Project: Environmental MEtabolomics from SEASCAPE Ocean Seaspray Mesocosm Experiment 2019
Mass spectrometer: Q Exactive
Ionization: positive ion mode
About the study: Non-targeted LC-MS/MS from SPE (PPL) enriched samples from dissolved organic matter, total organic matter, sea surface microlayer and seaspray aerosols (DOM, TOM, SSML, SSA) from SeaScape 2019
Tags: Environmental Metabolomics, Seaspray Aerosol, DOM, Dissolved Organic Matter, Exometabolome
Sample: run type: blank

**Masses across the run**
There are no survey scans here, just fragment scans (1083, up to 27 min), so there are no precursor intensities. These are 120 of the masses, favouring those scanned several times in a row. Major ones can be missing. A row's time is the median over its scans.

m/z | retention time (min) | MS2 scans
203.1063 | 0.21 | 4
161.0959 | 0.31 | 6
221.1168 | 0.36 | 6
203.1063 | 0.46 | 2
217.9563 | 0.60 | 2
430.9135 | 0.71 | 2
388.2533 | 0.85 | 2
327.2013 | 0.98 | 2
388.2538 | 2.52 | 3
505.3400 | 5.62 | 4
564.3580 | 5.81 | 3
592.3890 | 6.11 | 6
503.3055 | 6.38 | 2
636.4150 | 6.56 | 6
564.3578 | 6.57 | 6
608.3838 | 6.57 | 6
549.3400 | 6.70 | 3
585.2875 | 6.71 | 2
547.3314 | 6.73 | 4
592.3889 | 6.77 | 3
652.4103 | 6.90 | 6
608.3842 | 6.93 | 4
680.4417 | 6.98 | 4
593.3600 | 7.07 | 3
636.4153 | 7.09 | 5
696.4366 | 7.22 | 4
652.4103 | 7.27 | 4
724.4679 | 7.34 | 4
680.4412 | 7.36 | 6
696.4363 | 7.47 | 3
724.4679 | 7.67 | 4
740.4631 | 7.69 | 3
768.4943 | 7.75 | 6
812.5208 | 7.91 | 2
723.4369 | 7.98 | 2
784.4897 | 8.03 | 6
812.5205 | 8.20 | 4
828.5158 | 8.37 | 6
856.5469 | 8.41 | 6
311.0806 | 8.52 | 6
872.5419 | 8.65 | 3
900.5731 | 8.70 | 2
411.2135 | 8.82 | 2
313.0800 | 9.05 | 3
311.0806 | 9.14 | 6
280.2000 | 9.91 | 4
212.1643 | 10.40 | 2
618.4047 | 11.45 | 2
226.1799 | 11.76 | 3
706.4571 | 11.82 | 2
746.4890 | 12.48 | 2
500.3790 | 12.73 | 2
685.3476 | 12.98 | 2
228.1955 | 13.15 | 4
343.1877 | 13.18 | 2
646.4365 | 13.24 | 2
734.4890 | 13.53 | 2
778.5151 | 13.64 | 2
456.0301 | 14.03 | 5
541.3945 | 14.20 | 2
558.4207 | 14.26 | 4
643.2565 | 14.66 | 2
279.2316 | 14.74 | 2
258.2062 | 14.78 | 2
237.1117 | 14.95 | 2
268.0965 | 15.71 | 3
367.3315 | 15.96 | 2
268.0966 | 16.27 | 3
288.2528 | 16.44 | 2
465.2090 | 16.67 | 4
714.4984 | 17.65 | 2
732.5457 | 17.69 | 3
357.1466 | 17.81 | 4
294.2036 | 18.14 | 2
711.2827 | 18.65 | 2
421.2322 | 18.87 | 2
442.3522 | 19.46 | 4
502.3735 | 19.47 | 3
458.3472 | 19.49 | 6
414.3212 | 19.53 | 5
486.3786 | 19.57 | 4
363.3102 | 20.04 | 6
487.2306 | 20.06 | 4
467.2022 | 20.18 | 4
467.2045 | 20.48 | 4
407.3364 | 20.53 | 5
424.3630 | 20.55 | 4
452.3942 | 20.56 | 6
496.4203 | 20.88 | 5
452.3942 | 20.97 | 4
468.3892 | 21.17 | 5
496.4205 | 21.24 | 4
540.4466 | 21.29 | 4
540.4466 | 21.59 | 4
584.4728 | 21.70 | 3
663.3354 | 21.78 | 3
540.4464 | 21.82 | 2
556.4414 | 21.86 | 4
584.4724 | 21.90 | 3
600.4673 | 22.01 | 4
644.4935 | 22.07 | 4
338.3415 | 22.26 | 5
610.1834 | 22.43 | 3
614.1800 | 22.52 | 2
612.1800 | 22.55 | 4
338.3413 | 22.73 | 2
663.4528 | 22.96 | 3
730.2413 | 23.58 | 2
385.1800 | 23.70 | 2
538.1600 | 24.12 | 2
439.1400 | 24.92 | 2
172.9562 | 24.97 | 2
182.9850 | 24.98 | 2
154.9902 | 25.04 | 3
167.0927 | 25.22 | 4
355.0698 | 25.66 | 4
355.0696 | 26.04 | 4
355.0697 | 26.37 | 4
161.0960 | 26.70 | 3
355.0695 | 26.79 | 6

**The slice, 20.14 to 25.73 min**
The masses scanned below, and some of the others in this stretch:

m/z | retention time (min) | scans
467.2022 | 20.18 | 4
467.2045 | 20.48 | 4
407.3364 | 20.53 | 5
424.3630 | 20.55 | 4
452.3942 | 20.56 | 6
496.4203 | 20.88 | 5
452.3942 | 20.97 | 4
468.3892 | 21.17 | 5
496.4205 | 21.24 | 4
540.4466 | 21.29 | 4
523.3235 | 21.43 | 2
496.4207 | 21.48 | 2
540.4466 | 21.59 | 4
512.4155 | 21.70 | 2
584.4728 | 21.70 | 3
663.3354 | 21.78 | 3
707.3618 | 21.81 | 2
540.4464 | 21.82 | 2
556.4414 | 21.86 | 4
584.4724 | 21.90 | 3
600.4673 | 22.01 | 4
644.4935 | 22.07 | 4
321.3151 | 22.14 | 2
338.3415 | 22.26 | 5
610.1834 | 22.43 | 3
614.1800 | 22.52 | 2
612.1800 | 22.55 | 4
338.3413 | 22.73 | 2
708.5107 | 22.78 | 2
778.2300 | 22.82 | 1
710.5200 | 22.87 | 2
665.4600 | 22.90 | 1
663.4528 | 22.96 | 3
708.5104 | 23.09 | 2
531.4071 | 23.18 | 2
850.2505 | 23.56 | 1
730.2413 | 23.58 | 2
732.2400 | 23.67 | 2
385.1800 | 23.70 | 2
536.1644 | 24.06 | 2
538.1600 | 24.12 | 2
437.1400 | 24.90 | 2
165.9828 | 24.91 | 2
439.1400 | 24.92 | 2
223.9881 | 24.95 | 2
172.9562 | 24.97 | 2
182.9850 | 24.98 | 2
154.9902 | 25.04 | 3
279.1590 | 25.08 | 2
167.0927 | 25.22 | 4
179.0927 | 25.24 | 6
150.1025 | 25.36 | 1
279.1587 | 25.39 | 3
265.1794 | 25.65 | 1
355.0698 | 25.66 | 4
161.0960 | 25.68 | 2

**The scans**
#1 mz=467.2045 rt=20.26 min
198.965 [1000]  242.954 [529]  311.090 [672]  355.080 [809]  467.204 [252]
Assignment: Ranked ion formulas (unconfirmed): C19H35N2O9S+, score 0.23.

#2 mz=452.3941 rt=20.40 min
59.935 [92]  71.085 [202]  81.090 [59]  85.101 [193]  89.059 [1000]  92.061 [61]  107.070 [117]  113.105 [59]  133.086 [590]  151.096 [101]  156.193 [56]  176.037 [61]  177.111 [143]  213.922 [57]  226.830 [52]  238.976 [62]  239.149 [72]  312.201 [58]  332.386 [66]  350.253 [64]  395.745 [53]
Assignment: [M+NH4]+ of C24H50O6; a weak lead is CCCCCCCCCCCCCCOCCOCCOCCOCCOCCO or something close to it. (p = 0.63).
Peaks: 239.149: C10H23O6+; 151.096: C6H15O4+; 107.070: C4H11O3+; 85.101: C6H13+; 71.085: C5H11+

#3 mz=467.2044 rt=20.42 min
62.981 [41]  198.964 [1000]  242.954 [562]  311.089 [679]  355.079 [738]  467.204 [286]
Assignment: Ranked ion formulas (unconfirmed): C19H35N2O9S+, score 0.15.

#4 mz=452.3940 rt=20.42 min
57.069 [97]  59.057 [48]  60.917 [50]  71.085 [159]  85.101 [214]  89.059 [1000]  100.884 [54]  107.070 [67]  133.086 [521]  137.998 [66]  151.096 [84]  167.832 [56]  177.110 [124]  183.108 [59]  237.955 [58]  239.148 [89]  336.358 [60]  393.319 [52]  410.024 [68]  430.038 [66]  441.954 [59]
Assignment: [M+NH4]+ of C24H50O6; a weak lead is CCCCCCCCCCCCCCOCCOCCOCCOCCOCCO or something close to it. (p = 0.64).
Peaks: 393.319: C21H45O6+; 239.148: C10H23O6+; 151.096: C6H15O4+; 107.070: C4H11O3+; 85.101: C6H13+; 71.085: C5H11+; 57.069: C4H9+

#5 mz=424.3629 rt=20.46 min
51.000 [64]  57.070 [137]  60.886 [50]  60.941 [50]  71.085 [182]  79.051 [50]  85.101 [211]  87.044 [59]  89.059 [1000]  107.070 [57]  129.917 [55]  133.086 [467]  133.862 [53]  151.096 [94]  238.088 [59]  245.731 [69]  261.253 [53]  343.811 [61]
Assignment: [M+NH4]+ of C22H46O6; probably Laureth-5, CCCCCCCCCCCCOCCOCCOCCOCCOCCO or a near isomer. (p = 0.88). Likely class: Organooxygen compounds.
Peaks: 151.096: C6H15O4+; 107.070: C4H11O3+; 87.044: C4H7O2+; 85.101: C6H13+; 71.085: C5H11+; 57.070: C4H9+
Ranked candidates for C22H46O6 [M+NH4]+: Laureth-5, CCCCCCCCCCCCOCCOCCOCCOCCOCCO (0.47); other (0.53)

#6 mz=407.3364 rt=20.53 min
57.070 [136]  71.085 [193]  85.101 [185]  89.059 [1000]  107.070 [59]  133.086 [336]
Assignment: Elutes with scan 5, and together they fit one molecule, C22H46O6, as [M+NH4]+ there and [M+H]+ here. [M+H]+ of Laureth-5 (C22H46O6); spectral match. C(CCCC)CCCCCCCOCCOCCOCCOCCOCCO Chain isomers are possible.
Peaks: 85.101: C6H13+; 71.085: C5H11+; 57.070: C4H9+

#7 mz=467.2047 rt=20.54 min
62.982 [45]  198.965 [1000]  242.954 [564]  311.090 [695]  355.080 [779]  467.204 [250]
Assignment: Ranked ion formulas (unconfirmed): C19H35N2O9S+, score 0.28.

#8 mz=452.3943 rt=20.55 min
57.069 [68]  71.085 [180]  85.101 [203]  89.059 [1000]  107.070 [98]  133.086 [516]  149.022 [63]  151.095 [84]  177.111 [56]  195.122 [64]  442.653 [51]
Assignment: [M+NH4]+ of C24H50O6; a weak lead is CCCCCCCCCCCCCCOCCOCCOCCOCCOCCO or something close to it. (p = 0.64).
Peaks: 195.122: C8H19O5+; 107.070: C4H11O3+; 85.101: C6H13+; 71.085: C5H11+; 57.069: C4H9+

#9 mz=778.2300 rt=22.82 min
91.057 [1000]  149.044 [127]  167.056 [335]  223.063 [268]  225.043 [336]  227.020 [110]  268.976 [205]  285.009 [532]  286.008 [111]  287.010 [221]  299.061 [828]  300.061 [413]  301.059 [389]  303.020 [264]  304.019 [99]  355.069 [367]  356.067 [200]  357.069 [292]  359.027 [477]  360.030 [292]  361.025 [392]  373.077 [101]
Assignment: Reads as siloxane background ion. (p = 0.95)

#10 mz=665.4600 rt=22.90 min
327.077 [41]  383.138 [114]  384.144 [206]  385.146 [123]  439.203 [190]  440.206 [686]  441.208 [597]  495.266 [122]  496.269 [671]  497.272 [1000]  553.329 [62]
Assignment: Composition C42H64O4P+; not identified further. The selected precursor is its M+2 isotope peak.

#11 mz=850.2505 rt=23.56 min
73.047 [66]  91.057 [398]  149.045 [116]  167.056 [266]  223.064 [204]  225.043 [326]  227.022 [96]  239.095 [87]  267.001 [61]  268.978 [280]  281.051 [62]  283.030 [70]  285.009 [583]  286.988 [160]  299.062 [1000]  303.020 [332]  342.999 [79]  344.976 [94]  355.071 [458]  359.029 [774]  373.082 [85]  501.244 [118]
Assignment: Reads as siloxane background ion. (p = 0.95)

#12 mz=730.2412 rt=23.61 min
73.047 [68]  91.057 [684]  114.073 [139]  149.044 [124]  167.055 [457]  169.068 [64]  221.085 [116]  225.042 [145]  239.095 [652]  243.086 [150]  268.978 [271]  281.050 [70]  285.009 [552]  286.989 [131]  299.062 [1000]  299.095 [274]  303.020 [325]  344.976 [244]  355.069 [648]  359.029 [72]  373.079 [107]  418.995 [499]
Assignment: Reads as siloxane background ion. (p = 0.95)

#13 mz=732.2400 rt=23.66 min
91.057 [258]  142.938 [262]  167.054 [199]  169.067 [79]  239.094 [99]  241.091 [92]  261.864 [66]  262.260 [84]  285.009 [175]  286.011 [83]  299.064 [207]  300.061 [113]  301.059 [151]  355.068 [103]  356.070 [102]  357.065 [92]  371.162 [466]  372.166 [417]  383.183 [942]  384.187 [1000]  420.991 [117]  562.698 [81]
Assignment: Ranked ion formulas (unconfirmed): C38H42N3O8S2+, score 0.10.

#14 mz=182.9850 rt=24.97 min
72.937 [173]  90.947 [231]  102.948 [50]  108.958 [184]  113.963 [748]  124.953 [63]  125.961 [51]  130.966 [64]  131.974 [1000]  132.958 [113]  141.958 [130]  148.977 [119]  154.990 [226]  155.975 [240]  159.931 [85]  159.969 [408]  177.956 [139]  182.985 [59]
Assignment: Reads as inorganic or metal-containing ion. (p = 0.80)

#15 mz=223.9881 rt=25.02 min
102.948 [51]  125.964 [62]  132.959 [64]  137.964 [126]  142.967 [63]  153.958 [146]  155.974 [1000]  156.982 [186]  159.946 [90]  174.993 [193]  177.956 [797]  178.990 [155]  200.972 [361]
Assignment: Reads as inorganic or metal-containing ion. (p = 0.80)

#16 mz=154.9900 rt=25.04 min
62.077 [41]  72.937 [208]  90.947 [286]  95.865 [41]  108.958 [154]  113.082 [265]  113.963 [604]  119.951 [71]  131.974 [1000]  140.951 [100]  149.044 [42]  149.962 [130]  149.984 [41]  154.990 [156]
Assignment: Reads as inorganic or metal-containing ion. (p = 0.80)

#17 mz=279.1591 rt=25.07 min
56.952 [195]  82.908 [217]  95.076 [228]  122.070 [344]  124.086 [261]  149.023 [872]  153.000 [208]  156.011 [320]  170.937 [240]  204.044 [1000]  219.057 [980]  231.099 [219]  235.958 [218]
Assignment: Tentative composition C16H23O4+.

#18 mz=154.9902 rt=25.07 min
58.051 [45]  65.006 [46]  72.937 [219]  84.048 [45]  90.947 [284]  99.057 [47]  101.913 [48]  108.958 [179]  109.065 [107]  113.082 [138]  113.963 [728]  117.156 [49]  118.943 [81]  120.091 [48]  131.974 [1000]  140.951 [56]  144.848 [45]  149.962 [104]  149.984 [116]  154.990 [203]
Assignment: Reads as inorganic or metal-containing ion. (p = 0.80)

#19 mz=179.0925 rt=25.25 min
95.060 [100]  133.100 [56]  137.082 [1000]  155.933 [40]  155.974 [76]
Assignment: Tentative composition C8H11N4O+. (p = 0.82).
Peaks: 137.082: C6H9N4+; 95.060: C5H7N2+

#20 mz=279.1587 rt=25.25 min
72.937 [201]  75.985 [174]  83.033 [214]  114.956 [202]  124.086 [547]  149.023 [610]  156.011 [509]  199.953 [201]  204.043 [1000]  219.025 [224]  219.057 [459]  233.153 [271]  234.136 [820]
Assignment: Tentative composition C16H23O4+.

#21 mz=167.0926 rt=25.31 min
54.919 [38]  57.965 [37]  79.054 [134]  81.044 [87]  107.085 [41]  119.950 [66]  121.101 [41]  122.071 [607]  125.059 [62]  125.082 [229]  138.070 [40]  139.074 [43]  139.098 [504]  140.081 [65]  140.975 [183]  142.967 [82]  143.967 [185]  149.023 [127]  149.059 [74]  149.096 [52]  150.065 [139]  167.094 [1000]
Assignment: Ranked ion formulas (unconfirmed): C7H11N4O+, score 0.92. Under C7H11N4O+: assigned product ions: 150.065 C7H8N3O+, 140.081 C6H10N3O+, 139.098 C6H11N4+, 125.082 C5H9N4+, 122.071 C6H8N3+, 81.044 C4H5N2+. Losses from the precursor: NH3 to 150.065, CO to 139.098, C2H2O to 125.082, CH3NO to 122.071.

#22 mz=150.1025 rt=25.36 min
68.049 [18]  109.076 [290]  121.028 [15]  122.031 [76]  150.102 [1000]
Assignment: Composition C8H12N3+; not identified further. A better scan would help confirm this. (p = 0.97).
Peaks: 150.102: C8H12N3+ (precursor); 109.076: C6H9N2+; 68.049: C4H6N+

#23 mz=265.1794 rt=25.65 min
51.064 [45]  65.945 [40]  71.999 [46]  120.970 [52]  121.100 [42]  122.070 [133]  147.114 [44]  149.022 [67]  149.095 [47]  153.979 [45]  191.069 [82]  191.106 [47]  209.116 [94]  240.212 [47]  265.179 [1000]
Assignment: Composition C16H25O3+; not identified further. A better scan would help confirm this.

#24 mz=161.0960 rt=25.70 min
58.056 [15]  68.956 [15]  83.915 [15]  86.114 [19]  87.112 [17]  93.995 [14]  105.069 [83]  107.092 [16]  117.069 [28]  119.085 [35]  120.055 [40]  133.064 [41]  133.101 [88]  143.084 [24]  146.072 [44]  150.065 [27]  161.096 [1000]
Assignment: Composition C11H13O+; not identified further. A better scan would help confirm this. (p = 0.98).
Peaks: 161.096: C11H13O+ (precursor); 146.072: C10H10O+•; 143.084: C11H11+; 133.101: C10H13+; 133.064: C9H9O+; 119.085: C9H11+; 117.069: C9H9+; 105.069: C8H9+

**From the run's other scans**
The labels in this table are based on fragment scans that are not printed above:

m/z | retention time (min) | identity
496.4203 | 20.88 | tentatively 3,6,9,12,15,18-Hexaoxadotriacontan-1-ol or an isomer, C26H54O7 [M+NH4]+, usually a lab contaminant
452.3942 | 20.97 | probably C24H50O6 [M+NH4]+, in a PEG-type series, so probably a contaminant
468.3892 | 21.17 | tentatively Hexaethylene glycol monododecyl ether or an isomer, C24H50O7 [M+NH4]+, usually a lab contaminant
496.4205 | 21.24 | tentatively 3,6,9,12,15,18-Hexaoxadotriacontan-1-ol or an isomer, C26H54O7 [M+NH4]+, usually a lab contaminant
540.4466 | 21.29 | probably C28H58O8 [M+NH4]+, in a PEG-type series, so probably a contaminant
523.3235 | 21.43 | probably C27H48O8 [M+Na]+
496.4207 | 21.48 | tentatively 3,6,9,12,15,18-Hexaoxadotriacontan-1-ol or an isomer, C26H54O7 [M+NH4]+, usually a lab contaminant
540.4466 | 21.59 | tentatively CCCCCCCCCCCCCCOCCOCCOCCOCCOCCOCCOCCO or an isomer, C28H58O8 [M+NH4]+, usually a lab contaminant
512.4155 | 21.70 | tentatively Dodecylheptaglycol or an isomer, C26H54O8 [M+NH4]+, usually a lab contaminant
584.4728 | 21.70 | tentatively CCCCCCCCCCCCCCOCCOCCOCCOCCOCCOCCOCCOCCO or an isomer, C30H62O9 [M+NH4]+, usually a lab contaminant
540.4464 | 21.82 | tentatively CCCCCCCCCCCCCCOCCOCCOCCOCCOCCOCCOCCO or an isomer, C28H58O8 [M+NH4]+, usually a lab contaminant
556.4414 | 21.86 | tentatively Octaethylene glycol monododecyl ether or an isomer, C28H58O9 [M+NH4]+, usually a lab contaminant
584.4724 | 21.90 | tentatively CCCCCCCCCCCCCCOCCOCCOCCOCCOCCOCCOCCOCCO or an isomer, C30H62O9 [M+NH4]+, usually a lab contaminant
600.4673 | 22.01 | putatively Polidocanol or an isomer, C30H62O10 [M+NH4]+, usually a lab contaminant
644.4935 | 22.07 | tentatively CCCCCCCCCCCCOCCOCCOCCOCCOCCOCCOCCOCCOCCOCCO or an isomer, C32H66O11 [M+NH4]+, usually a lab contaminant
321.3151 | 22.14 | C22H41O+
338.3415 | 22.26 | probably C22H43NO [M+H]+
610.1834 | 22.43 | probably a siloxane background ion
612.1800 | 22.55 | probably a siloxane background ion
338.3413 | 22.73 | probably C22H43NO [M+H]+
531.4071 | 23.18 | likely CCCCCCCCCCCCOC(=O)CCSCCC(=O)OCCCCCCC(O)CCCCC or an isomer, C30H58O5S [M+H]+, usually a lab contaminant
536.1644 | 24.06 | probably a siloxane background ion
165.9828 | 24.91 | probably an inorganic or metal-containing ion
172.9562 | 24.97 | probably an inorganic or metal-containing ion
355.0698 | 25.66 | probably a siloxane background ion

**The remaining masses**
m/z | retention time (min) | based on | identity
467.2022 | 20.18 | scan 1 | unassigned
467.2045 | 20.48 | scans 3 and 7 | unassigned
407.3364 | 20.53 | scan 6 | putatively Laureth-5 or an isomer, C22H46O6 [M+H]+, usually a lab contaminant
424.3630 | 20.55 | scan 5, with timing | probably [M+NH4]+ of the molecule that gives 407.3364 (putatively Laureth-5 or an isomer), usually a lab contaminant
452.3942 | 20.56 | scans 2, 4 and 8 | tentatively CCCCCCCCCCCCCCOCCOCCOCCOCCOCCO or an isomer, C24H50O6 [M+NH4]+, usually a lab contaminant
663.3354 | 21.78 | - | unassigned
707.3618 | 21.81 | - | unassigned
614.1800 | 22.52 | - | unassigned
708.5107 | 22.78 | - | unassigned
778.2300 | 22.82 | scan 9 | probably a siloxane background ion
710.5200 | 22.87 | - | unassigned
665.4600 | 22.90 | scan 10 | perhaps an isotope peak of C42H64O4P+
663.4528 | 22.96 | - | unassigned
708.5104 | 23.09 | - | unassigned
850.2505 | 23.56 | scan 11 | probably a siloxane background ion
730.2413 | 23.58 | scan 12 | probably a siloxane background ion
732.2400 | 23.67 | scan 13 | unassigned
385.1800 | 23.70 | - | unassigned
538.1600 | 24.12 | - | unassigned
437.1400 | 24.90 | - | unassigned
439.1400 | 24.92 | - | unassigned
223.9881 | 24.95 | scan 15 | probably an inorganic or metal-containing ion
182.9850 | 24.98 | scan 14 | probably an inorganic or metal-containing ion
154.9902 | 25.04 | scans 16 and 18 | probably an inorganic or metal-containing ion
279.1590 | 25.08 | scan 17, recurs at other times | tentatively C16H23O4+ (perhaps background, or a peak's tail)
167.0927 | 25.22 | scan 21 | unassigned
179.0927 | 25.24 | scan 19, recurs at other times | tentatively C8H11N4O+ (perhaps background, or a peak's tail)
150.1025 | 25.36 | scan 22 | probably C8H12N3+
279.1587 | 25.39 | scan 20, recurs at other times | tentatively C16H23O4+ (perhaps background, or a peak's tail)
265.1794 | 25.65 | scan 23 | probably C16H25O3+
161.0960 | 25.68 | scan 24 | probably C11H13O+

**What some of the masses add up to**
- At 20.53 min, 2 masses probably come from one molecule, putatively Laureth-5 or an isomer (C22H46O6), usually a lab contaminant: 407.3364 [M+H]+ and 424.3630 [M+NH4]+.